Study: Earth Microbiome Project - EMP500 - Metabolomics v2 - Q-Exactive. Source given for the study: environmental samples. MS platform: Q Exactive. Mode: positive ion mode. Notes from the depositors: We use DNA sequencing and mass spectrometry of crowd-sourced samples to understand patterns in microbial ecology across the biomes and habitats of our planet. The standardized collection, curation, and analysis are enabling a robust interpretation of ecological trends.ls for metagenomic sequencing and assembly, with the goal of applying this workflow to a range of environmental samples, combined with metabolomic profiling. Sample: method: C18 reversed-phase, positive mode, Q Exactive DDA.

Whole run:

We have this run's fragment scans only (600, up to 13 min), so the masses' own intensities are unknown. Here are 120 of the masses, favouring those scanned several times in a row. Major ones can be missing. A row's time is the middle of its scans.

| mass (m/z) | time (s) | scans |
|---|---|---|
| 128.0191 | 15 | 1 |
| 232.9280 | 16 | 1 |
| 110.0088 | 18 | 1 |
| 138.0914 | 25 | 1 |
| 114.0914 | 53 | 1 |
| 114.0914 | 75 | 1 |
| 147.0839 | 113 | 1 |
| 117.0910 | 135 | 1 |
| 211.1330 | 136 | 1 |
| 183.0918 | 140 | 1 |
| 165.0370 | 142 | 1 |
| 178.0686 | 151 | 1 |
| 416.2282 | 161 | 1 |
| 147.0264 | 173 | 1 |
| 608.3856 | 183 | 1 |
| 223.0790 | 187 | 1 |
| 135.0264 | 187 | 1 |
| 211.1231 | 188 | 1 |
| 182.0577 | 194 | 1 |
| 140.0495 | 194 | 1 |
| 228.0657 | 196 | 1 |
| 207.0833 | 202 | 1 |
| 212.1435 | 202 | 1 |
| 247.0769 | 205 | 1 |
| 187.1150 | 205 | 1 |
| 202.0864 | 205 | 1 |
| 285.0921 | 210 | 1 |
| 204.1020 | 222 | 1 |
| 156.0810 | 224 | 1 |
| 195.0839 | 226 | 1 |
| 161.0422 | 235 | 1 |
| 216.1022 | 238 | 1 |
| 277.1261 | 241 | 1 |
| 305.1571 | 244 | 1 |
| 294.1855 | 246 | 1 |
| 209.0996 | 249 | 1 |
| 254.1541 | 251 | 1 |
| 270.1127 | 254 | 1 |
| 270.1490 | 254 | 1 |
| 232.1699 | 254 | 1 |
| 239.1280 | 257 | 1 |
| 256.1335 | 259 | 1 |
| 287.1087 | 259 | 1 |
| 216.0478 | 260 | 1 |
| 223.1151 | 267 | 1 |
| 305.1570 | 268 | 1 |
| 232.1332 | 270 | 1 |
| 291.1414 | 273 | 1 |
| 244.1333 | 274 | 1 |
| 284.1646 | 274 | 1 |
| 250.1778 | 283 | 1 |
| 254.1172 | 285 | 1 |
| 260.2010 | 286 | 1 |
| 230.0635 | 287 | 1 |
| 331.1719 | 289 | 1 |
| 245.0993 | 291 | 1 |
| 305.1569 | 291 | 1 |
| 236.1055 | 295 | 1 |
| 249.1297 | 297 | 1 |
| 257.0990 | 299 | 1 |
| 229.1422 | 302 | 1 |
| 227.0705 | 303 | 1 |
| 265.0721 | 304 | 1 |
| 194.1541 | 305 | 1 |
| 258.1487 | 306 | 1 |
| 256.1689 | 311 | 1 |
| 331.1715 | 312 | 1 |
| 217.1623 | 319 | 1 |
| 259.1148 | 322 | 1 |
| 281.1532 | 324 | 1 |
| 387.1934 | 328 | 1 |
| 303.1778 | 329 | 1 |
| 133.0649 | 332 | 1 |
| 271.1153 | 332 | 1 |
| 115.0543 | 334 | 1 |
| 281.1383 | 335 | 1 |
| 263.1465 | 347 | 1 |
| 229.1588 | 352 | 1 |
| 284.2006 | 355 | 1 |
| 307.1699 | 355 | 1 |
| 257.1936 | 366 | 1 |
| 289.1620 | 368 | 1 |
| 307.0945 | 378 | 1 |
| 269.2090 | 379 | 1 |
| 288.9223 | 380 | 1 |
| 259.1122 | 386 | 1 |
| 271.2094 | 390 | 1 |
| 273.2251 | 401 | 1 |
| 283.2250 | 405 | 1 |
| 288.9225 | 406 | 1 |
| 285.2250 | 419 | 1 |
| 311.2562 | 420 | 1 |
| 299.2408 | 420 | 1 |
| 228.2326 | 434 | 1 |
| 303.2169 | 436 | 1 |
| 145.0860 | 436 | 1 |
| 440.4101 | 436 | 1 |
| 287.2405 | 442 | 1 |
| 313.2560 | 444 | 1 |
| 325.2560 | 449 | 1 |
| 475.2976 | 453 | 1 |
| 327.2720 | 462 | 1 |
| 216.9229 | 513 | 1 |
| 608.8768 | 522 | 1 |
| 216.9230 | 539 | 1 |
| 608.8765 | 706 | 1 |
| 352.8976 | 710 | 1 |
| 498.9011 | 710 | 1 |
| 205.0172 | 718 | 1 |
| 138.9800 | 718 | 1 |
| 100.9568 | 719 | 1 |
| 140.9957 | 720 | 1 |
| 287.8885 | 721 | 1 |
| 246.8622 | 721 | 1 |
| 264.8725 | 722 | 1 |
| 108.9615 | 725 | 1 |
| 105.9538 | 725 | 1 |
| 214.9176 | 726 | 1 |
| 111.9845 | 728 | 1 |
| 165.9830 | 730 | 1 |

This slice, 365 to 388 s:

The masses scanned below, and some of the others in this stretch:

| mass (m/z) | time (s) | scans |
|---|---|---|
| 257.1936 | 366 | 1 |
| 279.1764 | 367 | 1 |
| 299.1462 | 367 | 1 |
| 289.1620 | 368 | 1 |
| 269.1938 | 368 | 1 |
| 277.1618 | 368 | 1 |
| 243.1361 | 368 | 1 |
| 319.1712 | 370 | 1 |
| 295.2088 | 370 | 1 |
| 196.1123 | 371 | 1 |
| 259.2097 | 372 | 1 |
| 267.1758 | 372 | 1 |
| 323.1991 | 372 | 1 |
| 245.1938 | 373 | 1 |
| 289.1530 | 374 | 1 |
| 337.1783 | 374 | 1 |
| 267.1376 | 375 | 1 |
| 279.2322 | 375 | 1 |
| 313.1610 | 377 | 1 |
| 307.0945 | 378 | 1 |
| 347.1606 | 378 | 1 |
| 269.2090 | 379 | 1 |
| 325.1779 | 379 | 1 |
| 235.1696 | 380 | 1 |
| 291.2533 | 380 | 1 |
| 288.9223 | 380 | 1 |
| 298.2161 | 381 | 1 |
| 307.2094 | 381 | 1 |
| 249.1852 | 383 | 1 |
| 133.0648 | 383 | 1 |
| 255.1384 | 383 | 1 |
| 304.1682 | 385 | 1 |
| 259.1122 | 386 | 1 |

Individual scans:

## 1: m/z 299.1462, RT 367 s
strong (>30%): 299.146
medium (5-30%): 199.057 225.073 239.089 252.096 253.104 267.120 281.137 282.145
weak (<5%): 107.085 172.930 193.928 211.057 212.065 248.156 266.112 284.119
Precursor loses CH4O to 267.120, C2H6O to 253.104. By mass alone: 107.085 C8H11+. Tentative formulas, best first: C19H23OS+ 0.25.

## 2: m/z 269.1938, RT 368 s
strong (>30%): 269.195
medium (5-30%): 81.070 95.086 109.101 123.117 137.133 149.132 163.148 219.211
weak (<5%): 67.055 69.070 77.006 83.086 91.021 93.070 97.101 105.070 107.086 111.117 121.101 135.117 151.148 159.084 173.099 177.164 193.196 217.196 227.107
By mass alone: 163.148 C12H19+, 151.148 C11H19+, 137.133 C10H17+, 135.117 C10H15+, 123.117 C9H15+, 121.101 C9H13+, 111.117 C8H15+, 109.101 C8H13+, 107.086 C8H11+, 97.101 C7H13+, 95.086 C7H11+, 93.070 C7H9+, 83.086 C6H11+, 81.070 C6H9+, 69.070 C5H9+. Tentative formulas, best first: C16H29OS+ 0.27.

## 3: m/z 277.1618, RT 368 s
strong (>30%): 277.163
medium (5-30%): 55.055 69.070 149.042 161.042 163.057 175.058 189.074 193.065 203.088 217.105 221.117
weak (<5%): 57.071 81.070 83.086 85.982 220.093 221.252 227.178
By mass alone: 83.086 C6H11+, 81.070 C6H9+, 69.070 C5H9+, 55.055 C4H7+.

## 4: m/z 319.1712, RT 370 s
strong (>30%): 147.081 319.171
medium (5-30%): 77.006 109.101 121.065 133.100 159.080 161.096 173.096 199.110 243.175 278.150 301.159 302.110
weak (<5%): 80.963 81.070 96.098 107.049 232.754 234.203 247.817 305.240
By mass alone: 121.065 C8H9O+, 109.101 C8H13+, 107.049 C7H7O+, 81.070 C6H9+.

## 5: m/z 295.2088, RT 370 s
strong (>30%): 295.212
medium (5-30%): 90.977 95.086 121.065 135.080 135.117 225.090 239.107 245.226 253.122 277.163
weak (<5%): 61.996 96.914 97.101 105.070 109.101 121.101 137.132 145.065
By mass alone: 137.132 C10H17+, 135.117 C10H15+, 135.080 C9H11O+, 121.101 C9H13+, 121.065 C8H9O+, 105.070 C8H9+, 97.101 C7H13+, 95.086 C7H11+.

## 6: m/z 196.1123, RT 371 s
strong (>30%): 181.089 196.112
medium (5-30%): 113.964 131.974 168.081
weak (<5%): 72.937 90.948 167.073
Likely formula C14H13N ([M+H]+, ion C14H14N+).
Peaks:
- 168.081 C12H10N+ (C2H4 lost)
- 181.089 C13H11N+•
- 196.112 C14H14N+ precursor

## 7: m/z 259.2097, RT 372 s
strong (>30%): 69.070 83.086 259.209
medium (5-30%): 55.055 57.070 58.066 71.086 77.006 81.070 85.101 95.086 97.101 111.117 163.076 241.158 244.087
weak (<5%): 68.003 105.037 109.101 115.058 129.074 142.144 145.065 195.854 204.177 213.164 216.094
Ion formula probably C15H31OS+.
Peaks:
- 55.055 C4H7+
- 57.070 C4H9+
- 69.070 C5H9+ (C10H22OS lost)
- 71.086 C5H11+ (C10H20OS lost)
- 77.006 C2H5OS+ (C13H26 lost)
- 81.070 C6H9+
- 83.086 C6H11+ (C9H20OS lost)
- 85.101 C6H13+ (C9H18OS lost)
- 95.086 C7H11+
- 97.101 C7H13+ (C8H18OS lost)
- 105.037 C4H9OS+ (C11H22 lost)
- 109.101 C8H13+
- 111.117 C8H15+ (C7H16OS lost)
- 115.058 C6H11S+ (C9H20O lost)
- 129.074 C7H13S+ (C8H18O lost)
- 259.209 C15H31OS+ precursor

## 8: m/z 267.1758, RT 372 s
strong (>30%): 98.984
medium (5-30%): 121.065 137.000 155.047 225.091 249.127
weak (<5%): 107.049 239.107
Ion formula probably C14H28NaOS+. This ion alone may not settle the call.

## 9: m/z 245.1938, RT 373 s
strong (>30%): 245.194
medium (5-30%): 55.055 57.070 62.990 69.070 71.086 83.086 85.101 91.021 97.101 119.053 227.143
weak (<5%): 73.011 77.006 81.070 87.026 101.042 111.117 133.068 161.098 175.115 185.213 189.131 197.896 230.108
Likely formula C14H28OS ([M+H]+, ion C14H29OS+).
Peaks:
- 55.055 C4H7+ (C10H22OS lost)
- 57.070 C4H9+ (C10H20OS lost)
- 62.990 CH3OS+ (C13H26 lost)
- 69.070 C5H9+ (C9H20OS lost)
- 71.086 C5H11+ (C9H18OS lost)
- 73.011 C3H5S+ (C11H24O lost)
- 77.006 C2H5OS+ (C12H24 lost)
- 81.070 C6H9+
- 83.086 C6H11+ (C8H18OS lost)
- 85.101 C6H13+ (C8H16OS lost)
- 87.026 C4H7S+ (C10H22O lost)
- 91.021 C3H7OS+ (C11H22 lost)
- 97.101 C7H13+ (C7H16OS lost)
- 101.042 C5H9S+ (C9H20O lost)
- 111.117 C8H15+ (C6H14OS lost)
- 119.053 C5H11OS+ (C9H18 lost)
- 133.068 C6H13OS+ (C8H16 lost)
- 175.115 C9H19OS+ (C5H10 lost)
- 189.131 C10H21OS+ (C4H8 lost)
- 245.194 C14H29OS+ precursor

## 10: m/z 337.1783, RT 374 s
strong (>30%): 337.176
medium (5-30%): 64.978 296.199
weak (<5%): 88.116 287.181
Composition C20H26NaO3+; not identified further. This ion alone may not settle the call.

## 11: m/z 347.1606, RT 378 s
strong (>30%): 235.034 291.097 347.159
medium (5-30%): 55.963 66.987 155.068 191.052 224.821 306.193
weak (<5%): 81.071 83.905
Likely formula C14H29O6P ([M+Na]+, ion C14H29NaO6P+).
Candidates for C14H29O6P [M+Na]+, with the chance of each:
- CCCCOC(=O)COP(=O)(OCCCC)OCCCC (in silico), p=0.17
- something else, p=0.83
Peaks:
- 81.071 C6H9+
- 155.068 C6H12NaO3+ (C8H17O3P lost)
- 235.034 C6H13NaO6P+ (C8H16 lost)
- 291.097 C10H21NaO6P+ (C4H8 lost)
- 347.159 C14H29NaO6P+ precursor

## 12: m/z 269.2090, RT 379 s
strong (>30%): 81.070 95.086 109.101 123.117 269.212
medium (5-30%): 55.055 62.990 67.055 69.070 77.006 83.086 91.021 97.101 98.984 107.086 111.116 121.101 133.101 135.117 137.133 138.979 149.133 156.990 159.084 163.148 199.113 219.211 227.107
By mass alone: 135.117 C10H15+, 121.101 C9H13+, 69.070 C5H9+, 67.055 C5H7+, 55.055 C4H7+.

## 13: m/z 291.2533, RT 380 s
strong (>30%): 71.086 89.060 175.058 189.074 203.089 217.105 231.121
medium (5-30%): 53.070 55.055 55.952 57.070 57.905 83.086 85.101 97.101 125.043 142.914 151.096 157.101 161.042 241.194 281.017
Likely formula C16H34O4 ([M+H]+, ion C16H35O4+).

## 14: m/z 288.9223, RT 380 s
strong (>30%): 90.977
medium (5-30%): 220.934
Reads as inorganic or metal-containing ion.

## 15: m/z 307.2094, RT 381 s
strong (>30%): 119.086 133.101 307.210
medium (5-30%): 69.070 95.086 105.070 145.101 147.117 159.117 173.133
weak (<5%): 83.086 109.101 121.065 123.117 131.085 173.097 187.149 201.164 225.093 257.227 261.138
Tentative formulas, best first: C19H31OS+ 0.87. If C19H31OS+: assigned ions: 257.227 C19H29+, 201.164 C15H21+, 187.149 C14H19+, 173.133 C13H17+, 173.097 C12H13O+, 159.117 C12H15+, 147.117 C11H15+, 145.101 C11H13+, 133.101 C10H13+, 131.085 C10H11+, 123.117 C9H15+, 121.065 C8H9O+, 119.086 C9H11+, 109.101 C8H13+, 105.070 C8H9+, 95.086 C7H11+, 83.086 C6H11+, 69.070 C5H9+.

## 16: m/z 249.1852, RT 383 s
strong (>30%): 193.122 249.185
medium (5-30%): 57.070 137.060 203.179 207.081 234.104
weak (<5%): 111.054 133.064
Likely 3',5'-Bis(tert-butyl)-4'-hydroxyacetophenone, CC(=O)c1cc(C(C)(C)C)c(O)c(C(C)(C)C)c1 (C16H24O2, [M+H]+).
Candidates for C16H24O2 [M+H]+, with the chance of each:
- 3',5'-Bis(tert-butyl)-4'-hydroxyacetophenone, CC(=O)c1cc(C(C)(C)C)c(O)c(C(C)(C)C)c1, p=0.74
- 1-(3,5-ditert-butyl-2-hydroxyphenyl)ethanone, CC(=O)c1cc(C(C)(C)C)cc(C(C)(C)C)c1O, p=0.03
- 7-tert-butyl-2,2,8-trimethyl-3,4-dihydrochromen-6-ol, Cc1c2c(cc(O)c1C(C)(C)C)CCC(C)(C)O2, p=0.03
- something else, p=0.20
Peaks:
- 57.070 C4H9+ (C12H16O2 lost)
- 133.064 C9H9O+ (C7H16O lost)
- 137.060 C8H9O2+ (C8H16 lost)
- 193.122 C12H17O2+ (C4H8 lost)
- 203.179 C15H23+ (CH2O2 lost)
- 249.185 C16H25O2+ precursor

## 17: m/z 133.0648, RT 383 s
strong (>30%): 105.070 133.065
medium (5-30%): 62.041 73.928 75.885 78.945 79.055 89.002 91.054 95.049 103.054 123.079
Composition C9H9O+; not identified further. Likely class: Benzene and substituted derivatives.
Peaks:
- 79.055 C6H7+ (C3H2O lost)
- 91.054 C7H7+ (C2H2O lost)
- 95.049 C6H7O+ (C3H2 lost)
- 103.054 C8H7+ (CH2O lost)
- 105.070 C8H9+ (CO lost)
- 133.065 C9H9O+ precursor

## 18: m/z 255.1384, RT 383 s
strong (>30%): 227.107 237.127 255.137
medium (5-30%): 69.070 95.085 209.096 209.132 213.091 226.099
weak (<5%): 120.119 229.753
Composition C17H19O2+; not identified further.
Candidates for C17H18O2 [M+H]+, with the chance of each:
- CCc1ccc2c(O)c3c(c(O)c2c1)C1CCC3C1, p=0.16
- CCc1cccc2c(O)c3c(c(O)c12)C1CCC3C1, p=0.06
- 2,8,8-trimethyl-6,7-dihydro-5H-phenanthrene-3,4-dione, CC1=Cc2ccc3c(c2C(=O)C1=O)CCCC3(C)C, p=0.05
- something else, p=0.73
Peaks:
- 69.070 C5H9+ (C12H10O2 lost)
- 95.085 C7H11+ (C10H8O2 lost)
- 209.096 C15H13O+ (C2H6O lost)
- 209.132 C16H17+ (CH2O2 lost)
- 213.091 C14H13O2+ (C3H6 lost)
- 226.099 C15H14O2+•
- 227.107 C15H15O2+ (C2H4 lost)
- 237.127 C17H17O+ (H2O lost)
- 255.137 C17H19O2+ precursor

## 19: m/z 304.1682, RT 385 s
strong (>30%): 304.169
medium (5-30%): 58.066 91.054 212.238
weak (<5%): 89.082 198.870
By mass alone: 91.054 C7H7+, 58.066 C3H8N+.

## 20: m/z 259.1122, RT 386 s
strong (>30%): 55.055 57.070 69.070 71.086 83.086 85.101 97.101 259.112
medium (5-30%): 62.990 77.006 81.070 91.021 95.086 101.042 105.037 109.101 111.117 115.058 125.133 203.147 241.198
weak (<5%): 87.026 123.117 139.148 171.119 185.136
Ion formula probably C11H19N2O3S+.
Peaks:
- 55.055 C4H7+
- 57.070 C4H9+
- 62.990 CH3OS+ (C10H16N2O2 lost)
- 69.070 C5H9+ (C6H10N2O3S lost)
- 71.086 C5H11+ (C6H8N2O3S lost)
- 77.006 C2H5OS+ (C9H14N2O2 lost)
- 81.070 C6H9+ (C5H10N2O3S lost)
- 83.086 C6H11+ (C5H8N2O3S lost)
- 85.101 C6H13+ (C5H6N2O3S lost)
- 87.026 C4H7S+ (C7H12N2O3 lost)
- 91.021 C3H7OS+ (C8H12N2O2 lost)
- 95.086 C7H11+ (C4H8N2O3S lost)
- 97.101 C7H13+ (C4H6N2O3S lost)
- 101.042 C5H9S+ (C6H10N2O3 lost)
- 105.037 C4H9OS+ (C7H10N2O2 lost)
- 109.101 C8H13+ (C3H6N2O3S lost)
- 111.117 C8H15+ (C3H4N2O3S lost)
- 115.058 C6H11S+ (C5H8N2O3 lost)
- 123.117 C9H15+ (C2H4N2O3S lost)
- 125.133 C9H17+ (C2H2N2O3S lost)
- 139.148 C10H19+ (CN2O3S lost)
- 259.112 C11H19N2O3S+ precursor

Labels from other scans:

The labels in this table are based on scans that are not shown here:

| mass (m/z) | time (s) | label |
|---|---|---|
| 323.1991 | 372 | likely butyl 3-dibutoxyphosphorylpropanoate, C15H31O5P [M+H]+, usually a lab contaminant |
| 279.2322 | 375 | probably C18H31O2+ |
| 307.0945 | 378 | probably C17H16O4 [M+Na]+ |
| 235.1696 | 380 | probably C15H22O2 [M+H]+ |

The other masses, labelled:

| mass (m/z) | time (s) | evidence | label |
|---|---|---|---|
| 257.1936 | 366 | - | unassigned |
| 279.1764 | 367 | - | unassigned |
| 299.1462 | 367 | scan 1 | unassigned |
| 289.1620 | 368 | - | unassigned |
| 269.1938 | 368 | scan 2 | unassigned |
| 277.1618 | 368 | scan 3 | unassigned |
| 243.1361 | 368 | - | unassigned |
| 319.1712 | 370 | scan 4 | unassigned |
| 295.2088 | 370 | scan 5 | unassigned |
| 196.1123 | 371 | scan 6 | probably C14H13N [M+H]+ |
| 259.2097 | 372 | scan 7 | tentatively C15H31OS+ |
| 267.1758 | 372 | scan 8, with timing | probably [M+Na]+ of the molecule that gives 245.1938 (C14H28OS) |
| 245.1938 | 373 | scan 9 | probably C14H28OS [M+H]+ |
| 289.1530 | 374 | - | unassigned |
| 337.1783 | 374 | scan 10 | probably C20H26NaO3+ |
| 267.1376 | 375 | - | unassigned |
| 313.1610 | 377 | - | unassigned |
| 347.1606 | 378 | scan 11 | probably C14H29O6P [M+Na]+ |
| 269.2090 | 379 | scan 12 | unassigned |
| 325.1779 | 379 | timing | probably [M+H]+ of the molecule that gives 347.1606 (C14H29O6P) |
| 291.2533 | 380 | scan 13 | probably C16H34O4 [M+H]+ |
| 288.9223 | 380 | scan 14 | probably an inorganic or metal-containing ion |
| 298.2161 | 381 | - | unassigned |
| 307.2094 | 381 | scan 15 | unassigned |
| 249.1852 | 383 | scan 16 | likely 3',5'-Bis(tert-butyl)-4'-hydroxyacetophenone, C16H24O2 [M+H]+, usually a lab contaminant |
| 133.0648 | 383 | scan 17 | C9H9O+ |
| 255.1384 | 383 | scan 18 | C17H19O2+ |
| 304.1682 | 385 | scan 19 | unassigned |
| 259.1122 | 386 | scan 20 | tentatively C11H19N2O3S+ |

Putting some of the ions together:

- At 373 s, 2 masses probably come from one molecule, C14H28OS: 245.1938 [M+H]+ and 267.1758 [M+Na]+.
- At 378 s, 2 masses probably come from one molecule, C14H29O6P: 347.1606 [M+Na]+ and 325.1779 [M+H]+.